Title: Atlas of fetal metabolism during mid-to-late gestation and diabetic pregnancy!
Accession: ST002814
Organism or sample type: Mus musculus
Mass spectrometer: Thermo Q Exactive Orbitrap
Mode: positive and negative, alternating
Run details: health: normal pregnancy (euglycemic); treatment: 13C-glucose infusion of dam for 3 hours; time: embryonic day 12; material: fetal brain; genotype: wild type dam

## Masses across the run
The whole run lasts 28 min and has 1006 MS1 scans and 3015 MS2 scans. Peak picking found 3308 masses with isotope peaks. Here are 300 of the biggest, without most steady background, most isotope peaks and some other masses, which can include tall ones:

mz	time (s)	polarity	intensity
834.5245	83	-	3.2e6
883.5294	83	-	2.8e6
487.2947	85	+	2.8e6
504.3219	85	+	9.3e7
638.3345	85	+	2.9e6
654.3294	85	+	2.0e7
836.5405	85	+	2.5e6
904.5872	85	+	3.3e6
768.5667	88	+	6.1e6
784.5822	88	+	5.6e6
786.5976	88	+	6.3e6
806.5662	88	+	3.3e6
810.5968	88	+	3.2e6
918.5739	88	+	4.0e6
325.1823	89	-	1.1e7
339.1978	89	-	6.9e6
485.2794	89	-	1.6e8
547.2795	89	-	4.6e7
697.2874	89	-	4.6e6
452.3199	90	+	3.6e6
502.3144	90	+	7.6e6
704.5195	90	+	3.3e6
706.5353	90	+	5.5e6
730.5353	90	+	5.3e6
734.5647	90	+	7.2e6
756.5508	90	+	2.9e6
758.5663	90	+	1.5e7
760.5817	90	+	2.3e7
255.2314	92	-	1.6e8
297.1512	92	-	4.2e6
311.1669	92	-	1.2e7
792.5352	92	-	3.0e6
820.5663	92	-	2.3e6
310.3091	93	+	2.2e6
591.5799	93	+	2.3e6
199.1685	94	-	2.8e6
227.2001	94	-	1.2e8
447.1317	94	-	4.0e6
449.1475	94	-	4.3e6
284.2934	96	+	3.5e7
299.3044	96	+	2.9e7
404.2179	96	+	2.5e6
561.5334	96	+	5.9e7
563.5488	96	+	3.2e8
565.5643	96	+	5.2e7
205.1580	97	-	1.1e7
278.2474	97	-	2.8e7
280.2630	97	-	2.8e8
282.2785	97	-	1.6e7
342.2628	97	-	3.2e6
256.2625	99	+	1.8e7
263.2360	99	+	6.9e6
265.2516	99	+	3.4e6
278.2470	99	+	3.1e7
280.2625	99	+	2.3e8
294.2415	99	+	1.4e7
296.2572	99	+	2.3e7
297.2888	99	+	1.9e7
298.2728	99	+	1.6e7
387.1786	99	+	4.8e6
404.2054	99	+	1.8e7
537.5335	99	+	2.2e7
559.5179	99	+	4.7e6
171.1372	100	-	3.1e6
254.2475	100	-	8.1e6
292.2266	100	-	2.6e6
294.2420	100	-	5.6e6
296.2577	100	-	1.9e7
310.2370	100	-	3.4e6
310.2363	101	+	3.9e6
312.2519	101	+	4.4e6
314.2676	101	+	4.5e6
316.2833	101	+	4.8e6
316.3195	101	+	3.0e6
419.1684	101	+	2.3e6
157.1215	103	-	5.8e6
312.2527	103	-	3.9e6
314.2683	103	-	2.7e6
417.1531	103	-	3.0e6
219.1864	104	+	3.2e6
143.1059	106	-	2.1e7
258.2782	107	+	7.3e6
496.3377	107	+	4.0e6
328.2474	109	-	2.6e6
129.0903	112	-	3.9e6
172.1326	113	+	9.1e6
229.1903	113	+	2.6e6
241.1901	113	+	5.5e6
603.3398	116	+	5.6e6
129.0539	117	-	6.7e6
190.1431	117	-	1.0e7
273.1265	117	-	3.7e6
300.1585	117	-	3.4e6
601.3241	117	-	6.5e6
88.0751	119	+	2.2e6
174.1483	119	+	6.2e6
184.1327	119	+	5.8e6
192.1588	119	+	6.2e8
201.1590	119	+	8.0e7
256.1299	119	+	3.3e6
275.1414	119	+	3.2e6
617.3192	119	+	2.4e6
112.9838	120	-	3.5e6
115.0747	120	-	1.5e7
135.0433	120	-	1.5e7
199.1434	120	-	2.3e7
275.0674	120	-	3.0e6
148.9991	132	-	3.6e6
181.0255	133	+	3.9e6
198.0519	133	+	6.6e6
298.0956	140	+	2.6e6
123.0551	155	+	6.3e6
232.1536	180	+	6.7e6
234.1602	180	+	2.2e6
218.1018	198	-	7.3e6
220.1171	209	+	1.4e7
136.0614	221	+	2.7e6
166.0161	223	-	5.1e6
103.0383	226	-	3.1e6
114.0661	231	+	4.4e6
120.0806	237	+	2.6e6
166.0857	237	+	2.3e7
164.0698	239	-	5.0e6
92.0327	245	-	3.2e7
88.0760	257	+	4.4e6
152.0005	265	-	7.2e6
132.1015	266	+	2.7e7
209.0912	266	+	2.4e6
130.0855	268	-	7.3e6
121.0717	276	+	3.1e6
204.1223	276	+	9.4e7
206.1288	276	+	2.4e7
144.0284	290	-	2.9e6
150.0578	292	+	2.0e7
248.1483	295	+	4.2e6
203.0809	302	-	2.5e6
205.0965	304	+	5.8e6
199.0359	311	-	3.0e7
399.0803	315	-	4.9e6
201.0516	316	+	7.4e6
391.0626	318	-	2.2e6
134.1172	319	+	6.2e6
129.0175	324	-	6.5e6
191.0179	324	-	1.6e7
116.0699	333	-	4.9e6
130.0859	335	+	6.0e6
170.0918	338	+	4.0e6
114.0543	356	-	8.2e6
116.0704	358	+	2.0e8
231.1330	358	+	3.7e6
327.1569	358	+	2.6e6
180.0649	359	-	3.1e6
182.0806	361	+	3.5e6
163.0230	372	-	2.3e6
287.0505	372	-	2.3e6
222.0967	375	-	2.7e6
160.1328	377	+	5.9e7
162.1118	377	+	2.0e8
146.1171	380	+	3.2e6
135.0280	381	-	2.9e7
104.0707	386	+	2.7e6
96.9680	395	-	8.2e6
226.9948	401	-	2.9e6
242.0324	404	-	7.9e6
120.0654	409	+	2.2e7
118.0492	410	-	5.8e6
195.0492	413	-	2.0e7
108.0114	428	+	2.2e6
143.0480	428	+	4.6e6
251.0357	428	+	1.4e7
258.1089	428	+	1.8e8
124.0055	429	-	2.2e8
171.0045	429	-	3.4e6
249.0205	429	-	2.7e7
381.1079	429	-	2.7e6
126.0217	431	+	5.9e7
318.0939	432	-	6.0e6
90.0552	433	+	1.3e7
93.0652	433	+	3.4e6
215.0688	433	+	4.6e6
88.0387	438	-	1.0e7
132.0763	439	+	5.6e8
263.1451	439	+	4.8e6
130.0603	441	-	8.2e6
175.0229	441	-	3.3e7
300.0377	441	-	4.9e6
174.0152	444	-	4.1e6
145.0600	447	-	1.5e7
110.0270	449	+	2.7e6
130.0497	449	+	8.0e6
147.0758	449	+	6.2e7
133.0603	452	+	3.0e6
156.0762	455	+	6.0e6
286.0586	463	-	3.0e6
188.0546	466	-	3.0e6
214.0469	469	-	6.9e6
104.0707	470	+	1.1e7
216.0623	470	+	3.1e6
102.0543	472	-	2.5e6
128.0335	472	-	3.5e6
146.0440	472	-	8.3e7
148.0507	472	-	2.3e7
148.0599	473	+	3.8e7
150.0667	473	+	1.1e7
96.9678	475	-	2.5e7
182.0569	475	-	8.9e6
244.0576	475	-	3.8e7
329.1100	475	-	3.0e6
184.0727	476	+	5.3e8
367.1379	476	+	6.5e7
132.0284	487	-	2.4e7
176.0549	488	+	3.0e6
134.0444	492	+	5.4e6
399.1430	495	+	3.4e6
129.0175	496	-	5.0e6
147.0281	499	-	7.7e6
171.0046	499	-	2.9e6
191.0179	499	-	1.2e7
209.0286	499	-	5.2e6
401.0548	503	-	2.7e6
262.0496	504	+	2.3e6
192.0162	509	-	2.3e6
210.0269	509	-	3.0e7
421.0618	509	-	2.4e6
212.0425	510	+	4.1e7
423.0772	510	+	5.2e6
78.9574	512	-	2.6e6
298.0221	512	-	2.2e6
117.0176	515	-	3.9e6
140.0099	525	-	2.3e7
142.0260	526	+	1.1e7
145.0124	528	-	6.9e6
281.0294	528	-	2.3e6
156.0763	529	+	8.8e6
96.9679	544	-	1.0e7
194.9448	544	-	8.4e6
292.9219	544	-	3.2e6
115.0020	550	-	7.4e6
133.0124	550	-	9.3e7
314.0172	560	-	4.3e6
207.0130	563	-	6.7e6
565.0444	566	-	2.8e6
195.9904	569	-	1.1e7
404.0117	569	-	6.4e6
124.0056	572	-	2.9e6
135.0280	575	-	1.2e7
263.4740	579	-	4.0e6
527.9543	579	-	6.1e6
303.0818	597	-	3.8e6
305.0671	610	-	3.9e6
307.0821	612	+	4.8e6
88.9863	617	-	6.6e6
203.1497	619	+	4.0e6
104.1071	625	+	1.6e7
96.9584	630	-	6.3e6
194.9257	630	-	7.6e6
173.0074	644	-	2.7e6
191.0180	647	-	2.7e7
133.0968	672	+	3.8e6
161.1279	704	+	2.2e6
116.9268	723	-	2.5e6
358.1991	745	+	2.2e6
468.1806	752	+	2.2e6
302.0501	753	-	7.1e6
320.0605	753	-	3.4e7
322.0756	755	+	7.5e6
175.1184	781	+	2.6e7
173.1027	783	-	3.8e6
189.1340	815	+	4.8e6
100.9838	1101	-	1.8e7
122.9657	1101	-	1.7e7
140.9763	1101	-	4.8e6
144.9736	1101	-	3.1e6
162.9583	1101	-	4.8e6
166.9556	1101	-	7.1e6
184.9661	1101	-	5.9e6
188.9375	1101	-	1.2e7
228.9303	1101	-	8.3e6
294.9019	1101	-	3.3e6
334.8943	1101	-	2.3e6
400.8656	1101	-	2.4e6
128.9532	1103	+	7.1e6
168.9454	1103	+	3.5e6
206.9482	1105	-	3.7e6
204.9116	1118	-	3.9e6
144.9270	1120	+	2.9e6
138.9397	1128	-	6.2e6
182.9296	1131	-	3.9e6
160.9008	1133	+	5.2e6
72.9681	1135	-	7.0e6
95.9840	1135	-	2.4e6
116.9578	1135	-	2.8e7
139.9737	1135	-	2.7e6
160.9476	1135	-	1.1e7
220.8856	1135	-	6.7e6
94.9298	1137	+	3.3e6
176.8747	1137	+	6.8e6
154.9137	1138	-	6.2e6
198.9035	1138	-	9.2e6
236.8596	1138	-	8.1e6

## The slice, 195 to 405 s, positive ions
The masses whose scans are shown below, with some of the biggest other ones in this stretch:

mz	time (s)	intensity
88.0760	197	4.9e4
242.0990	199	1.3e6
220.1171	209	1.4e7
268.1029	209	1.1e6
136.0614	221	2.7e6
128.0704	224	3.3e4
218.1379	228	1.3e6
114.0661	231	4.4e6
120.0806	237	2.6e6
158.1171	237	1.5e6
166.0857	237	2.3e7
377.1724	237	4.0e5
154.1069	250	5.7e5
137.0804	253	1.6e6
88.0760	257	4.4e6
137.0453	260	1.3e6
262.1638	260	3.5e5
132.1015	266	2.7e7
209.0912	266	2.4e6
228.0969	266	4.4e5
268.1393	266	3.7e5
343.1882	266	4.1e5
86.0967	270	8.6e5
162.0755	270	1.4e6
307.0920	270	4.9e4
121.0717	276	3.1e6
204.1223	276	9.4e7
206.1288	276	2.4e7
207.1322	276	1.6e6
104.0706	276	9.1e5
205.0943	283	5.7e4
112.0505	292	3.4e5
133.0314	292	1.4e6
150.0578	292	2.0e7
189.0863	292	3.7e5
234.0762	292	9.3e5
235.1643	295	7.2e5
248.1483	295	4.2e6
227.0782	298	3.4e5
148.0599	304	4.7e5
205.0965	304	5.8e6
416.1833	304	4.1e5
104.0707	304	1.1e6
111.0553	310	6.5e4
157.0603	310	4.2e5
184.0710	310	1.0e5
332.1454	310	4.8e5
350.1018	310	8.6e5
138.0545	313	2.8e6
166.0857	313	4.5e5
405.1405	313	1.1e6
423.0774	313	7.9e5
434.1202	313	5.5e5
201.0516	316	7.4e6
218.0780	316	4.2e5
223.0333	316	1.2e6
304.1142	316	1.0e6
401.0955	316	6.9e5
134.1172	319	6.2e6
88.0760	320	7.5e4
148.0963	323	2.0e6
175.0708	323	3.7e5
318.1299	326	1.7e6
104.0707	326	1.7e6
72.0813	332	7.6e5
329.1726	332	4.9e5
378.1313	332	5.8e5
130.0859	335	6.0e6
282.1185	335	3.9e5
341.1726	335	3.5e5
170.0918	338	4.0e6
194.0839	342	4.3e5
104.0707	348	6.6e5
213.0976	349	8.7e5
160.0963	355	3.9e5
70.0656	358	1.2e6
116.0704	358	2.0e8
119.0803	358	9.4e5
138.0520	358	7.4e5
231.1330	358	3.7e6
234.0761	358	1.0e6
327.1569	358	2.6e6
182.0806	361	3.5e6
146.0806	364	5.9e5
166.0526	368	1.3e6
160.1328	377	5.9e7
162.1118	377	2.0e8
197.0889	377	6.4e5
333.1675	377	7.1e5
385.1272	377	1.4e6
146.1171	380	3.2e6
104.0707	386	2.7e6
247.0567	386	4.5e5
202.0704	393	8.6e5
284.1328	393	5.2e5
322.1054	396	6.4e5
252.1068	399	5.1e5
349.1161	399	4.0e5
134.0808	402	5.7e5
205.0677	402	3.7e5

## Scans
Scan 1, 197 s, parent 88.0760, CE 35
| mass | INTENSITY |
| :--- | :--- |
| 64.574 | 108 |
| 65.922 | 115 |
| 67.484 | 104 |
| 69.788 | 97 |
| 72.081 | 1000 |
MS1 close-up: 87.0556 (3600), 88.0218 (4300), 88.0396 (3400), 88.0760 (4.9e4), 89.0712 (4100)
Ion formula probably C4H10NO+.

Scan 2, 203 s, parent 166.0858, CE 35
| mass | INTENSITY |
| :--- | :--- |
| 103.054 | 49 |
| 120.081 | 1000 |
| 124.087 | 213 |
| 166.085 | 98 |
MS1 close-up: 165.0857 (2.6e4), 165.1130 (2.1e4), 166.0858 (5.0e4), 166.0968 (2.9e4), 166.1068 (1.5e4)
Ion C9H12NO2+, likely [M+H]+ of C9H11NO2; structure open. The spectrum may be mixed.
Peaks: 166.085 C9H12NO2+ (precursor); 120.081 C8H10N+ (loss of CH2O2); 103.054 C8H7+ (loss of CH5NO2)
Structure candidates for C9H11NO2 [M+H]+, most likely first: Phenylalanine, NC(Cc1ccccc1)C(=O)O, p=0.32; other, p=0.68

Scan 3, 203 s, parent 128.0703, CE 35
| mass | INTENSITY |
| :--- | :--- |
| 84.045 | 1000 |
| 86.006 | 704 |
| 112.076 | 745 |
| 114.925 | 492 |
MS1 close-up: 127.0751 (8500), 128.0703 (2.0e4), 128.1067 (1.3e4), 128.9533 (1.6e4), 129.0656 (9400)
Ion C6H10NO2+, likely [M+H]+ of C6H9NO2; structure open.

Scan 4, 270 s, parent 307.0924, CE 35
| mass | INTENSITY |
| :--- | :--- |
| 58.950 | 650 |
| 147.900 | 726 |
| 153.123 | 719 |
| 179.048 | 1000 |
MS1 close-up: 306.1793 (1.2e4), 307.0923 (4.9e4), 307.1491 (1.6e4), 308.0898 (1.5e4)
Ion formula probably C17H16NaO4+. Some main peaks are unassigned, so the spectrum may be mixed.

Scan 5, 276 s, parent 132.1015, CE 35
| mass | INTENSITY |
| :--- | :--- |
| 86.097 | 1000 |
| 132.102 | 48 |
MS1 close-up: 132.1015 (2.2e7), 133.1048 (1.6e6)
Ion C6H14NO2+, likely [M+H]+ of C6H13NO2; structure open.
Peaks: 132.102 C6H14NO2+ (precursor); 86.097 C5H12N+ (loss of CH2O2)
Structure candidates for C6H13NO2 [M+H]+, most likely first: Leucine, CC(C)CC(N)C(=O)O, p=0.32; Isoleucine, CCC(C)C(N)C(=O)O, p=0.11; 3-aminopentan-3-yl formate, CCC(N)(CC)OC=O, p=0.05; Norleucine, CCCCC(N)C(=O)O, p=0.04; other, p=0.48

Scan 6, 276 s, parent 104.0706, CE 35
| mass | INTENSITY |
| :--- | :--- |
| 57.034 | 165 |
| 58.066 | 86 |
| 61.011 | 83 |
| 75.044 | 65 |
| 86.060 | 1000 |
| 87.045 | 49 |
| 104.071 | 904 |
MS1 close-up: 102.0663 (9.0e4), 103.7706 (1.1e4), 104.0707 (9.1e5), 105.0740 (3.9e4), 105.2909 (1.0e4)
[M+H]+ of C4H9NO2; a weak lead is 3-aminoisobutanoic acid, CC(CN)C(=O)O or something close to it.
Peaks: 104.071 C4H10NO2+ (precursor); 87.045 C4H7O2+ (loss of NH3); 86.060 C4H8NO+ (loss of H2O); 75.044 C3H7O2+ (loss of CH3N); 58.066 C3H8N+ (loss of CH2O2); 57.034 C3H5O+ (loss of CH5NO)
Structure candidates for C4H9NO2 [M+H]+, most likely first: 3-aminoisobutanoic acid, CC(CN)C(=O)O, p=0.40; other, p=0.60

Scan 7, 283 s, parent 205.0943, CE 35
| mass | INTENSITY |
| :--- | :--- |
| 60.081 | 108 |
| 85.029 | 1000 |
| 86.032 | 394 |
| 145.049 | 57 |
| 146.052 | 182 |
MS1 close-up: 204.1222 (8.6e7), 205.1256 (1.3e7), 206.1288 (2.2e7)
By mass alone: 85.029 C4H5O2+, 60.081 C3H10N+. Commonly read as 85.029 (the acylcarnitine marker), though other structures fit. No formula scored well. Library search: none. The spectrum may be mixed.

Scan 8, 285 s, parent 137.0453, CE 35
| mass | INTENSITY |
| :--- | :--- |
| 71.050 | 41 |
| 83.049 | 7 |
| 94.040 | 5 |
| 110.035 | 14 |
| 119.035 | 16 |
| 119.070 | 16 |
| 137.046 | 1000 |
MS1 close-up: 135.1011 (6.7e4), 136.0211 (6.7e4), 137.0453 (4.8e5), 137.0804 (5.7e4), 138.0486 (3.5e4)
The ion is C5H5N4O+.

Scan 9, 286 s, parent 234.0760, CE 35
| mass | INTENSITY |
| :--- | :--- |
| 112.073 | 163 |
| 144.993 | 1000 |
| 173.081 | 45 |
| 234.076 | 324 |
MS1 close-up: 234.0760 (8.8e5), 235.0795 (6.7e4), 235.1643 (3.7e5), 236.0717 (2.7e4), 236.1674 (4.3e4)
Ion C7H17NNaO4S+, likely [M+Na]+ of C7H17NO4S; structure open. Likely class: Organic sulfonic acids and derivatives.
Peaks: 234.076 C7H17NNaO4S+ (precursor); 144.993 C3H6NaO3S+ (loss of C4H11NO); 112.073 C4H11NNaO+ (loss of C3H6O3S)
Structure candidates for C7H17NO4S [M+Na]+, most likely first: C[N+](C)(CCO)CCCS(=O)(=O)[O-], p=0.32; other, p=0.68

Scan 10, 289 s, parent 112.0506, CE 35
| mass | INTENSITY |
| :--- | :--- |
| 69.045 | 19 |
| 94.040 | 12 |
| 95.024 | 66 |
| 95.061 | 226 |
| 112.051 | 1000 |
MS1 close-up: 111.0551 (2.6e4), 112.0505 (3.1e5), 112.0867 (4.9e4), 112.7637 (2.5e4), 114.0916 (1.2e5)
The ion is C4H6N3O+.

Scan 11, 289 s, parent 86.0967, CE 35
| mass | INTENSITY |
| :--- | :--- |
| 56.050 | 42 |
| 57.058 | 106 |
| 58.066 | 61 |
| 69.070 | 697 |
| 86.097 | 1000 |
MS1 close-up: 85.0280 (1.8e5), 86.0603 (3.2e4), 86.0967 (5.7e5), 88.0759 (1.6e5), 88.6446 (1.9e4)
This mass peaks at the same time as that of scan 5, which has this ion among its fragments, so it may be a piece formed before the scan. Without that clue: Ion C5H12N+, likely [M+H]+ of C5H11N; structure open.
Peaks: 86.097 C5H12N+ (precursor); 69.070 C5H9+ (loss of NH3); 58.066 C3H8N+ (loss of C2H4); 56.050 C3H6N+ (loss of C2H6)

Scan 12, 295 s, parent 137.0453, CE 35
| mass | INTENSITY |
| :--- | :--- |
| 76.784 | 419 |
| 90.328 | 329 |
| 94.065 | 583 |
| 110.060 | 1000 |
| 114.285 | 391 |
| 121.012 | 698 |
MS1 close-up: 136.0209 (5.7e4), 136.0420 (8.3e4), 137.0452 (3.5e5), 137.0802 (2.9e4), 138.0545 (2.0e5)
Ion formula probably C5H5N4O+. This scan alone may not settle the call. Some main peaks are unassigned, so the spectrum may be mixed.

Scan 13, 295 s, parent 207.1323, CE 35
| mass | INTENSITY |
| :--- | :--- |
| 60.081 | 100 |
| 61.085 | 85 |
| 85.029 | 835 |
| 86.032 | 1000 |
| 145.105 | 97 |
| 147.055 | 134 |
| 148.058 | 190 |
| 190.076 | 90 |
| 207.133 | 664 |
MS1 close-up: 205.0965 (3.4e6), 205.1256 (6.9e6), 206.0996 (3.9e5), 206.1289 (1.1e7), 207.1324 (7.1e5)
Ion formula probably C8H19N2O4+. This ion alone may not settle the call.

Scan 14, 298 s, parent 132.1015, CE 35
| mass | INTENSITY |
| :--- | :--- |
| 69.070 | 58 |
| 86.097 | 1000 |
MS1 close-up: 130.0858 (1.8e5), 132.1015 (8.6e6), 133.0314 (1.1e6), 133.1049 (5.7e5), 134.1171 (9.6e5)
Ion C6H14NO2+, likely [M+H]+ of C6H13NO2; structure open.
Peaks: 86.097 C5H12N+ (loss of CH2O2); 69.070 C5H9+ (loss of CH5NO2)
Structure candidates for C6H13NO2 [M+H]+, most likely first: Leucine, CC(C)CC(N)C(=O)O, p=0.32; Isoleucine, CCC(C)C(N)C(=O)O, p=0.08; Norleucine, CCCCC(N)C(=O)O, p=0.04; other, p=0.56

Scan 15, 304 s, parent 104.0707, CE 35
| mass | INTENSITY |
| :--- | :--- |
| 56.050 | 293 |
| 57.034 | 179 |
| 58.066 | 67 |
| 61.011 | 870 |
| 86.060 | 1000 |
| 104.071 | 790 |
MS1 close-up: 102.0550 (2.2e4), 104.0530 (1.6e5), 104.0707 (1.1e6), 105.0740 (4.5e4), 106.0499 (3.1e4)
Tentatively 3-aminoisobutanoic acid, CC(CN)C(=O)O (C4H9NO2, [M+H]+).
Peaks: 104.071 C4H10NO2+ (precursor); 86.060 C4H8NO+ (loss of H2O); 58.066 C3H8N+ (loss of CH2O2); 57.034 C3H5O+ (loss of CH5NO); 56.050 C3H6N+ (loss of CH4O2)
Structure candidates for C4H9NO2 [M+H]+, most likely first: 3-aminoisobutanoic acid, CC(CN)C(=O)O, p=0.61; other, p=0.39

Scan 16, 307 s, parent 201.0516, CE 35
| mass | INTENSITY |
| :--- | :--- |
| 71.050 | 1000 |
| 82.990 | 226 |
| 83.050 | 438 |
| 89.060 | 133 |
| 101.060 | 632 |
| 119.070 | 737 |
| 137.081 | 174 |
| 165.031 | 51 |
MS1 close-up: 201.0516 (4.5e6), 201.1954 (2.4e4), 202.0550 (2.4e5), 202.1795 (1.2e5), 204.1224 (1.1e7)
[M+H]+ of C5H13O6P, probably OCC(CO)(CO)COP(O)O.
Peaks: 165.031 C5H10O4P+ (loss of 2 H2O); 119.070 C5H11O3+ (*CC(CO)(CO)CO); 101.060 C5H9O2+; 89.060 C4H9O2+ (loss of CH5O4P); 83.050 C5H7O+; 82.990 H4O3P+ (loss of C5H10O3); 71.050 C4H7O+
Structure candidates for C5H13O6P [M+H]+, most likely first: OCC(CO)(CO)COP(O)O, p=0.72; other, p=0.28

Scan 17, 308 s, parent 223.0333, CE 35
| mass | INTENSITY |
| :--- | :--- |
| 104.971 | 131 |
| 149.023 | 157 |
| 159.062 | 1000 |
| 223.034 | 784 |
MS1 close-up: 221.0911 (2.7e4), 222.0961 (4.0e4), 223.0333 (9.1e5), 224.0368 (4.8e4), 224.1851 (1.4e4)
Elutes with scan 16, and the two masses fit one molecule, C5H13O6P, as [M+H]+ there and [M+Na]+ here. So this ion is probably C5H13NaO6P+.

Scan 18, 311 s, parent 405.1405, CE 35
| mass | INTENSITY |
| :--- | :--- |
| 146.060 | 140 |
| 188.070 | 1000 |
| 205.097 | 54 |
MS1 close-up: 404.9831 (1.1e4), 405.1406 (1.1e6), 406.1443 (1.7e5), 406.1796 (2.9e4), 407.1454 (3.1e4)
Ranked ion formulas (unconfirmed): C16H26N2O8P+ 0.09. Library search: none.

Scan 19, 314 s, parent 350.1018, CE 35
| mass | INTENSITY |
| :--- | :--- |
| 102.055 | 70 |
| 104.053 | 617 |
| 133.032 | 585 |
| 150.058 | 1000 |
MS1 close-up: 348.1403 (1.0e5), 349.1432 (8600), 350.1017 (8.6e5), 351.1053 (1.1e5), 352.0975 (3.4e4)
By mass alone: 102.055 C4H8NO2+. Ranked ion formulas (unconfirmed): C17H20NO5S+ 0.30. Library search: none.

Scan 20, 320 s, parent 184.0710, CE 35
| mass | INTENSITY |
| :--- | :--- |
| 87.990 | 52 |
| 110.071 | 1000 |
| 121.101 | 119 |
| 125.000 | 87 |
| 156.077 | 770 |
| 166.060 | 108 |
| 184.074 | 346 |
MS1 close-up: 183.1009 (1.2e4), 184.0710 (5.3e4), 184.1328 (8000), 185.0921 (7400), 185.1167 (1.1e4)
[M+H]+ of C7H9N3O3, probably 2-formamido-3-(1H-imidazol-5-yl)propanoic acid, O=CNC(Cc1cnc[nH]1)C(=O)O.
Peaks: 166.060 C7H8N3O2+ (loss of H2O); 156.077 C6H10N3O2+ (loss of CO); 110.071 C5H8N3+ histidine immonium
Structure candidates for C7H9N3O3 [M+H]+, most likely first: 2-formamido-3-(1H-imidazol-5-yl)propanoic acid, O=CNC(Cc1cnc[nH]1)C(=O)O, p=0.74; other, p=0.26

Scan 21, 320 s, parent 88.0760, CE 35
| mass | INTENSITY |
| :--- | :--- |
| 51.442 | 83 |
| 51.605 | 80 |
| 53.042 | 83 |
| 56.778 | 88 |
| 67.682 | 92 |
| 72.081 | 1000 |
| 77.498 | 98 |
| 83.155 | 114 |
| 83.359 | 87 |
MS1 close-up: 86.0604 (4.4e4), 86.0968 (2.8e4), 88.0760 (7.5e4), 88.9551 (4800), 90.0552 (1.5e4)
The ion is C4H10NO+. This scan alone may not settle the call.

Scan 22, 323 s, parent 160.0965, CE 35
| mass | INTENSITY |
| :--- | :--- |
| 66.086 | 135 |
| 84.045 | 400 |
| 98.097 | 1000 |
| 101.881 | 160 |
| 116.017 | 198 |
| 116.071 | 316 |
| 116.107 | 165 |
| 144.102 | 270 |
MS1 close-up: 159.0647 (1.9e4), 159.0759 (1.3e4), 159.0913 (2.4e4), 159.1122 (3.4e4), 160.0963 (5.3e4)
Ion C7H14NO3+, likely [M+H]+ of C7H13NO3; structure open.
Peaks: 116.107 C6H14NO+ (loss of CO2); 116.071 C5H10NO2+ (loss of C2H4O); 98.097 C6H12N+ (loss of CH2O3); 84.045 C4H6NO+ (loss of C3H8O2)
Structure candidates for C7H13NO3 [M+H]+, most likely first: 3-hydroxy-2-(prop-2-enylamino)butanoic acid, C=CCNC(C(=O)O)C(C)O, p=0.07; 1-(1-hydroxyethyl)pyrrolidine-2-carboxylic acid, CC(O)N1CCCC1C(=O)O, p=0.04; other, p=0.89

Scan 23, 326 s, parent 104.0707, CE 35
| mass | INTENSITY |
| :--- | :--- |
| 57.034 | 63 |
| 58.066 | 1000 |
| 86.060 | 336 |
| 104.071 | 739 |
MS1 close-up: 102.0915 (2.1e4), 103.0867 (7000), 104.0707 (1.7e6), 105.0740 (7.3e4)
[M+H]+ of C4H9NO2, probably 3-aminoisobutanoic acid, CC(CN)C(=O)O.
Peaks: 104.071 C4H10NO2+ (precursor); 86.060 C4H8NO+ (loss of H2O); 58.066 C3H8N+ (loss of CH2O2); 57.034 C3H5O+ (loss of CH5NO)
Structure candidates for C4H9NO2 [M+H]+, most likely first: 3-aminoisobutanoic acid, CC(CN)C(=O)O, p=0.70; other, p=0.30

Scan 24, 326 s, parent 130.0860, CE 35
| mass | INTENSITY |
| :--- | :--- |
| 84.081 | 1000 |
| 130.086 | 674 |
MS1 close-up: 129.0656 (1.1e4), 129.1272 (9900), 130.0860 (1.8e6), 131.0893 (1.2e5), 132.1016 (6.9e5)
Ion C6H12NO2+, likely [M+H]+ of C6H11NO2; structure open.
Peaks: 130.086 C6H12NO2+ (precursor); 84.081 C5H10N+ (loss of CH2O2)

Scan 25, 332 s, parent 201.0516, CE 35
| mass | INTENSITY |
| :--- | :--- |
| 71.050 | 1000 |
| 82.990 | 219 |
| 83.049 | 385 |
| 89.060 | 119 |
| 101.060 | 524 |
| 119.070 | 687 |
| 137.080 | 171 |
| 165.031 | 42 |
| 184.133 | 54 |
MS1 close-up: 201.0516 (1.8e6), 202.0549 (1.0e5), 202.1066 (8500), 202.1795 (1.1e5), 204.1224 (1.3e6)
[M+H]+ of C5H13O6P, probably OCC(CO)(CO)COP(O)O.
Peaks: 165.031 C5H10O4P+ (loss of 2 H2O); 119.070 C5H11O3+ (*CC(CO)(CO)CO); 101.060 C5H9O2+; 89.060 C4H9O2+ (loss of CH5O4P); 83.049 C5H7O+; 82.990 H4O3P+ (loss of C5H10O3); 71.050 C4H7O+
Structure candidates for C5H13O6P [M+H]+, most likely first: OCC(CO)(CO)COP(O)O, p=0.72; other, p=0.28

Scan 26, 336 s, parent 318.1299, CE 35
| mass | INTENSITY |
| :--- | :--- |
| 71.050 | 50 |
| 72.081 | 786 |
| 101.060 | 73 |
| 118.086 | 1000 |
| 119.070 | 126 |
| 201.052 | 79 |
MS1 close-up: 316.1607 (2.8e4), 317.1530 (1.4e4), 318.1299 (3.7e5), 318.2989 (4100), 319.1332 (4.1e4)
Ranked ion formulas (unconfirmed): C10H25NO8P+ 0.51; C12H20N3O7+ 0.11. Top candidate: [M+H]+ of C10H24NO8P. Under C10H25NO8P+: fragment formulas: 201.052 C5H14O6P+, 119.070 C5H11O3+, 118.086 C5H12NO2+, 101.060 C5H9O2+, 72.081 C4H10N+, 71.050 C4H7O+. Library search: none.

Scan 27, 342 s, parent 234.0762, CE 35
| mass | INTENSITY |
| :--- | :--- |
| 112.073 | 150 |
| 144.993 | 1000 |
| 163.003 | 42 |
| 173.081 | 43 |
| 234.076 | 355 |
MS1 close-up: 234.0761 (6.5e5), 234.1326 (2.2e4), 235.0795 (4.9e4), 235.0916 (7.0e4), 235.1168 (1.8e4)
Ion C7H17NNaO4S+, likely [M+Na]+ of C7H17NO4S; structure open.
Peaks: 234.076 C7H17NNaO4S+ (precursor); 163.003 C3H8NaO4S+ (loss of C4H9N); 144.993 C3H6NaO3S+ (loss of C4H11NO); 112.073 C4H11NNaO+ (loss of C3H6O3S)
Structure candidates for C7H17NO4S [M+Na]+, most likely first: C[N+](C)(CCO)CCCS(=O)(=O)[O-], p=0.32; other, p=0.68

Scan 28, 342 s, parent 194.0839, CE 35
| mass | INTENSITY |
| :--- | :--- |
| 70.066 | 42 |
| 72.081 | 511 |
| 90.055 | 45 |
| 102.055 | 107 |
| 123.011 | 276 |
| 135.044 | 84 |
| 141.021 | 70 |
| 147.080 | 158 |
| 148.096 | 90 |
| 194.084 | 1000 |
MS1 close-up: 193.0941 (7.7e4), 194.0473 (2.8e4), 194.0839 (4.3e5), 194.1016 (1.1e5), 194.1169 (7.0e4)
Ion formula probably C7H16NO3S+.
Peaks: 194.084 C7H16NO3S+ (precursor); 148.096 C6H14NO3+ (loss of CH2S); 123.011 C3H7O3S+ (loss of C4H9N); 102.055 C4H8NO2+ (loss of C3H8OS); 90.055 C3H8NO2+ (loss of C4H8OS); 72.081 C4H10N+ (loss of C3H6O3S); 70.066 C4H8N+ (loss of C3H8O3S)

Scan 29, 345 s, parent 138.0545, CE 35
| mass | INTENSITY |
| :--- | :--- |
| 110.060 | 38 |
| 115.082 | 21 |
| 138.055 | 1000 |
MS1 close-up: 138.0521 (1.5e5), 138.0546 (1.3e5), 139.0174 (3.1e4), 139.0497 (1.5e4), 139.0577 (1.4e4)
The ion is C7H8NO2+. This scan alone may not settle the call.
Peaks: 138.055 C7H8NO2+ (precursor); 110.060 C6H8NO+ (loss of CO)

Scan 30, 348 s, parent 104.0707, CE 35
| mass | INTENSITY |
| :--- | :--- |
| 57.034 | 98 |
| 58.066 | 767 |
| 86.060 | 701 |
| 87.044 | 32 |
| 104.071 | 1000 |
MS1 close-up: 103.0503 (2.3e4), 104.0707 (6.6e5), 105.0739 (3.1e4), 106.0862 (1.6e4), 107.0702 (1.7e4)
[M+H]+ of C4H9NO2, probably 3-aminoisobutanoic acid, CC(CN)C(=O)O.
Peaks: 104.071 C4H10NO2+ (precursor); 87.044 C4H7O2+ (loss of NH3); 86.060 C4H8NO+ (loss of H2O); 58.066 C3H8N+ (loss of CH2O2); 57.034 C3H5O+ (loss of CH5NO)
Structure candidates for C4H9NO2 [M+H]+, most likely first: 3-aminoisobutanoic acid, CC(CN)C(=O)O, p=0.70; other, p=0.30

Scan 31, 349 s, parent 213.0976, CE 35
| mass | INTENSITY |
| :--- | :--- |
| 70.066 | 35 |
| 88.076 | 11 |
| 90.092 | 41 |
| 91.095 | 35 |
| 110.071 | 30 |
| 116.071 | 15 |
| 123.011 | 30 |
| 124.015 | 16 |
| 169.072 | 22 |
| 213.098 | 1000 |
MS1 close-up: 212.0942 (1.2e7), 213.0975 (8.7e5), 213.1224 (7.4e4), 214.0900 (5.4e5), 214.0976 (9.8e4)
The ion is C7H18NO4S+. What was isolated is the M+1 isotope of that ion.

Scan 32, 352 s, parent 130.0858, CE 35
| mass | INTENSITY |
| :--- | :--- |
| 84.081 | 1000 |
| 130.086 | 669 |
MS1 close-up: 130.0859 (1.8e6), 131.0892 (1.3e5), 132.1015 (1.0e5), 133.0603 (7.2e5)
Ion C6H12NO2+, likely [M+H]+ of C6H11NO2; structure open.
Peaks: 130.086 C6H12NO2+ (precursor); 84.081 C5H10N+ (loss of CH2O2)
Structure candidates for C6H11NO2 [M+H]+, most likely first: cycloleucine, NC1(C(=O)O)CCCC1, p=0.11; other, p=0.89

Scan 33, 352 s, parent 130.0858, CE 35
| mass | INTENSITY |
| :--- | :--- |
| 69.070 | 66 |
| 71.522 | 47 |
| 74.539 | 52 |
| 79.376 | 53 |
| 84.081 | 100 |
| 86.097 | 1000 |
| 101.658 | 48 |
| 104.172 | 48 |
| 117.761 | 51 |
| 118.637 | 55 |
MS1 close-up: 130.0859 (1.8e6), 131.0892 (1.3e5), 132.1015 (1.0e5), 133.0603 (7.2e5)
The ion is C6H12NO2+.
Peaks: 86.097 C5H12N+ (loss of CO2); 84.081 C5H10N+ (loss of CH2O2); 69.070 C5H9+ (loss of CH3NO2)

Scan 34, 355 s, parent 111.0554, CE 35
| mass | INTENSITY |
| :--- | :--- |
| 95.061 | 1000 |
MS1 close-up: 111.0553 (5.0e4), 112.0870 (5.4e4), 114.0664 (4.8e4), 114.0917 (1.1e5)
Ion formula probably C5H7N2O+. This scan alone may not settle the call.

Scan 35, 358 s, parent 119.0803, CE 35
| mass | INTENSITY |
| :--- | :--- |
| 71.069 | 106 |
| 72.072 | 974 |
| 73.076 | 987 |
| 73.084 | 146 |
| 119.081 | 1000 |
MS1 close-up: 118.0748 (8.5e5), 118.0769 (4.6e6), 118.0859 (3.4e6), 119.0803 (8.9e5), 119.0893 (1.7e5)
Losses from the precursor: CH2O2 to 73.076. By mass alone: 73.076 C3H9N2+. No formula scored well. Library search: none.

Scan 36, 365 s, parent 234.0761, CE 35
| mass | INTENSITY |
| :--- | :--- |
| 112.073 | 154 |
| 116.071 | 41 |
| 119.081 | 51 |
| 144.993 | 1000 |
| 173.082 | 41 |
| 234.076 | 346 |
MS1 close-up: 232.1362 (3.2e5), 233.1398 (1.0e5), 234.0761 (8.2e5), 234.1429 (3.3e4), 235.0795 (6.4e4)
Ion C7H17NNaO4S+, likely [M+Na]+ of C7H17NO4S; structure open.
Peaks: 234.076 C7H17NNaO4S+ (precursor); 144.993 C3H6NaO3S+ (loss of C4H11NO); 116.071 C5H10NO2+; 112.073 C4H11NNaO+ (loss of C3H6O3S)
Structure candidates for C7H17NO4S [M+Na]+, most likely first: C[N+](C)(CCO)CCCS(=O)(=O)[O-], p=0.37; CCN(CCO)CCCS(=O)(=O)O (in silico), p=0.03; other, p=0.60

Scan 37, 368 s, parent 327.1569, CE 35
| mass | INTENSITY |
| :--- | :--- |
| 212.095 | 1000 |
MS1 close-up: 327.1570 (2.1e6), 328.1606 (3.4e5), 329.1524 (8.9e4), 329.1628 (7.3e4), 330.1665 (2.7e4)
Ranked ion formulas (unconfirmed): C12H27N2O6S+ 0.20. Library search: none.

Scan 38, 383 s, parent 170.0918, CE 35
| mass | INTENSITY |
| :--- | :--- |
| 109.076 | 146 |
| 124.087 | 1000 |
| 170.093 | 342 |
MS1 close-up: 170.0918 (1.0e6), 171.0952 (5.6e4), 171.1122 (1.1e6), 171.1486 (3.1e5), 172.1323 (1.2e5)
[M+H]+ of C7H11N3O2, probably 1-Methyl-L-histidine, Cn1cnc(CC(N)C(=O)O)c1.
Peaks: 170.093 C7H12N3O2+ (precursor); 124.087 C6H10N3+ (loss of CH2O2); 109.076 C6H9N2+ (loss of CH3NO2)
Structure candidates for C7H11N3O2 [M+H]+, most likely first: 1-Methyl-L-histidine, Cn1cnc(CC(N)C(=O)O)c1, p=0.79; 3-methylhistidine, Cn1cncc1CC(N)C(=O)O, p=0.04; other, p=0.17

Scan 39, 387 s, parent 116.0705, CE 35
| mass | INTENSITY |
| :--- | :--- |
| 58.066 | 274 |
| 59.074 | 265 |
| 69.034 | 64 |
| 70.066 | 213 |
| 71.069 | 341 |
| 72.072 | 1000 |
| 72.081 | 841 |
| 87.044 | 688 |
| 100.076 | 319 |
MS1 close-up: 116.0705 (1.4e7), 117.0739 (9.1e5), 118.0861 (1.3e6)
Ion C5H10NO2+, likely [M+H]+ of C5H9NO2; structure open.
Peaks: 87.044 C4H7O2+ (loss of CH3N); 72.081 C4H10N+ (loss of CO2); 70.066 C4H8N+ (loss of CH2O2); 69.034 C4H5O+ (loss of CH5NO); 58.066 C3H8N+ (loss of C2H2O2)
Structure candidates for C5H9NO2 [M+H]+, most likely first: Proline, O=C(O)C1CCCN1, p=0.39; other, p=0.61

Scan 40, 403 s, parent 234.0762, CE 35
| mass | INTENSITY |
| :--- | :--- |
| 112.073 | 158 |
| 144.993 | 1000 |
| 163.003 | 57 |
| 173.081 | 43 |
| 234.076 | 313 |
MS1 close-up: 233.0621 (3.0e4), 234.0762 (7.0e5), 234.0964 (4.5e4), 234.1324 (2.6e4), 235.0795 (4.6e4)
Ion C7H17NNaO4S+, likely [M+Na]+ of C7H17NO4S; structure open. Likely class: Organic sulfonic acids and derivatives.
Peaks: 234.076 C7H17NNaO4S+ (precursor); 163.003 C3H8NaO4S+ (loss of C4H9N); 144.993 C3H6NaO3S+ (loss of C4H11NO); 112.073 C4H11NNaO+ (loss of C3H6O3S)
Structure candidates for C7H17NO4S [M+Na]+, most likely first: C[N+](C)(CCO)CCCS(=O)(=O)[O-], p=0.32; other, p=0.68

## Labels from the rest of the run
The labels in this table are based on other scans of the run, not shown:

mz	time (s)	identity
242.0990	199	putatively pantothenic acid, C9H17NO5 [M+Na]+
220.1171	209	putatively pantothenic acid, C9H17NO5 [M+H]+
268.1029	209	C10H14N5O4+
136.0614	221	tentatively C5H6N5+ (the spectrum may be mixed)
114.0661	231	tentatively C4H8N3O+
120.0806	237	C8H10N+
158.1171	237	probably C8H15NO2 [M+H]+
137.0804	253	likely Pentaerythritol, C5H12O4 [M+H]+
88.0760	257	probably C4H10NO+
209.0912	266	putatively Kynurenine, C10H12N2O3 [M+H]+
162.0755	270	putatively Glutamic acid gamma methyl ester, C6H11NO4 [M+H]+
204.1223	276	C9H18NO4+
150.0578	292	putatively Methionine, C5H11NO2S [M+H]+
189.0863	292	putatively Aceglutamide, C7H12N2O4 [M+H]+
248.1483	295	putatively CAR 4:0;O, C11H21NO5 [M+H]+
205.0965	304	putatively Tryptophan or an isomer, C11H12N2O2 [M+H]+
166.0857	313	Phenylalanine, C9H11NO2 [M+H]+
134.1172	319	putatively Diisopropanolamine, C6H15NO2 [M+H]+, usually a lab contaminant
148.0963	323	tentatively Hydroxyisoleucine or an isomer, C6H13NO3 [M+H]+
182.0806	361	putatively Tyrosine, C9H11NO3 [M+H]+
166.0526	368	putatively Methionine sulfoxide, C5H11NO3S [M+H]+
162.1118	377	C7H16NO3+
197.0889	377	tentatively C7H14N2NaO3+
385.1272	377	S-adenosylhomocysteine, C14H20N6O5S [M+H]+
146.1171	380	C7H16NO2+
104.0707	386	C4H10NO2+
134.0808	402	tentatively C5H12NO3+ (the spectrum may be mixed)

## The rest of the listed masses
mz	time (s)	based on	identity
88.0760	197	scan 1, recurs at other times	tentatively C4H10NO+ (perhaps background, or a peak's tail)
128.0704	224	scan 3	probably C6H9NO2 [M+H]+
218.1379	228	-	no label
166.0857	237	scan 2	probably C9H11NO2 [M+H]+ (the spectrum may be mixed)
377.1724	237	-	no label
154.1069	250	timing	probably [M+NH4]+ of the molecule that gives 137.0804 (likely Pentaerythritol)
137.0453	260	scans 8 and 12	probably C5H5N4O+
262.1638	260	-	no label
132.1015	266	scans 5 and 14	probably C6H13NO2 [M+H]+
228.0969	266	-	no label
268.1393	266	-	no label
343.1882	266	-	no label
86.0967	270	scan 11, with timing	C5H12N+, probably an in-source fragment of the molecule that gives 132.1015 (C6H13NO2)
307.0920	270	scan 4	tentatively C17H16NaO4+ (the spectrum may be mixed)
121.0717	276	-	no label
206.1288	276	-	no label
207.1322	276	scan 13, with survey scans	probably an isotope peak of 206.1288, and not the ion that its scan alone suggests
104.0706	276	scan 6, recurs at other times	tentatively 3-aminoisobutanoic acid or an isomer, C4H9NO2 [M+H]+ (perhaps background, or a peak's tail)
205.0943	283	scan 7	no label
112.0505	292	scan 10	probably C4H6N3O+
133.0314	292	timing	probably [M+H-NH3]+ of the molecule that gives 150.0578 (putatively Methionine)
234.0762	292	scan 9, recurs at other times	probably C7H17NO4S [M+Na]+ (perhaps background, or a peak's tail)
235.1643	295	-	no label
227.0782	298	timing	probably [M+Na]+ of the molecule that gives 205.0965 (putatively Tryptophan or an isomer)
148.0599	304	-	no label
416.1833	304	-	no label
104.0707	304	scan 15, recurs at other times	tentatively 3-aminoisobutanoic acid, C4H9NO2 [M+H]+ (perhaps background, or a peak's tail)
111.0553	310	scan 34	tentatively C5H7N2O+
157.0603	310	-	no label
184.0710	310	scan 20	likely 2-formamido-3-(1H-imidazol-5-yl)propanoic acid, C7H9N3O3 [M+H]+
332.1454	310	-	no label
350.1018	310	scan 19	no label
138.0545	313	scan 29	probably C7H8NO2+
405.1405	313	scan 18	no label
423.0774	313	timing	probably [2M+Na]+ of the molecule that gives 201.0516 (likely OCC(CO)(CO)COP(O)O), usually a lab contaminant
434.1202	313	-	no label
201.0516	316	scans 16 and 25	likely OCC(CO)(CO)COP(O)O, C5H13O6P [M+H]+, usually a lab contaminant
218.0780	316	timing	probably [M+NH4]+ of the molecule that gives 201.0516 (likely OCC(CO)(CO)COP(O)O), usually a lab contaminant
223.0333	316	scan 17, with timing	probably [M+Na]+ of the molecule that gives 201.0516 (likely OCC(CO)(CO)COP(O)O), usually a lab contaminant
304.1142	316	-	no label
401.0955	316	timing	probably [2M+H]+ of the molecule that gives 201.0516 (likely OCC(CO)(CO)COP(O)O), usually a lab contaminant
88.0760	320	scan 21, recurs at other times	probably C4H10NO+ (perhaps background, or a peak's tail)
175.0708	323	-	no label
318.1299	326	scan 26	no label
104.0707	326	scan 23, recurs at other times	likely 3-aminoisobutanoic acid, C4H9NO2 [M+H]+ (perhaps background, or a peak's tail)
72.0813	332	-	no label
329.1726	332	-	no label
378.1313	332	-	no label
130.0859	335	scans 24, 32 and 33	probably C6H11NO2 [M+H]+
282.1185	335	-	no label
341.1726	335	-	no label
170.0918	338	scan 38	likely 1-Methyl-L-histidine, C7H11N3O2 [M+H]+
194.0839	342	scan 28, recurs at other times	tentatively C7H16NO3S+ (perhaps background, or a peak's tail)
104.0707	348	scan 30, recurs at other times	likely 3-aminoisobutanoic acid, C4H9NO2 [M+H]+ (perhaps background, or a peak's tail)
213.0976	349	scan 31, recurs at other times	perhaps an isotope peak of C7H18NO4S+ (perhaps background, or a peak's tail)
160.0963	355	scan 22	probably C7H13NO3 [M+H]+
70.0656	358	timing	probably an in-source fragment of the molecule that gives 116.0704 (C5H9NO2)
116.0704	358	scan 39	probably C5H9NO2 [M+H]+
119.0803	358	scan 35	no label
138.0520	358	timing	probably [M+Na]+ of the molecule that gives 116.0704 (C5H9NO2)
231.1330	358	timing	probably [2M+H]+ of the molecule that gives 116.0704 (C5H9NO2)
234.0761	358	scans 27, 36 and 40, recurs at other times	probably C7H17NO4S [M+Na]+ (perhaps background, or a peak's tail)
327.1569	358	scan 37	no label
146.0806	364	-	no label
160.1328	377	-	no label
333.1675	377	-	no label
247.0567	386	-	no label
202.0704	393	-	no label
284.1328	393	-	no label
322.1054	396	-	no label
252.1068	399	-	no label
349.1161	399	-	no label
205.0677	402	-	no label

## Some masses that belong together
- At 253 s, 2 masses probably come from one molecule, likely Pentaerythritol (C5H12O4): 137.0804 [M+H]+ and 154.1069 [M+NH4]+.
- At 266 s, 2 masses probably come from one molecule, C6H13NO2: 132.1015 [M+H]+ and 86.0967 fragment.
- At 292 s, 2 masses probably come from one molecule, putatively Methionine (C5H11NO2S): 150.0578 [M+H]+ and 133.0314 [M+H-NH3]+.
- At 304 s, 2 masses probably come from one molecule, putatively Tryptophan or an isomer (C11H12N2O2): 205.0965 [M+H]+ and 227.0782 [M+Na]+.
- At 316 s, 5 masses probably come from one molecule, likely OCC(CO)(CO)COP(O)O (C5H13O6P), usually a lab contaminant: 201.0516 [M+H]+, 223.0333 [M+Na]+, 218.0780 [M+NH4]+, 401.0955 [2M+H]+ and 423.0774 [2M+Na]+.
- At 358 s, 4 masses probably come from one molecule, C5H9NO2: 116.0704 [M+H]+, 138.0520 [M+Na]+, 231.1330 [2M+H]+ and 70.0656 fragment.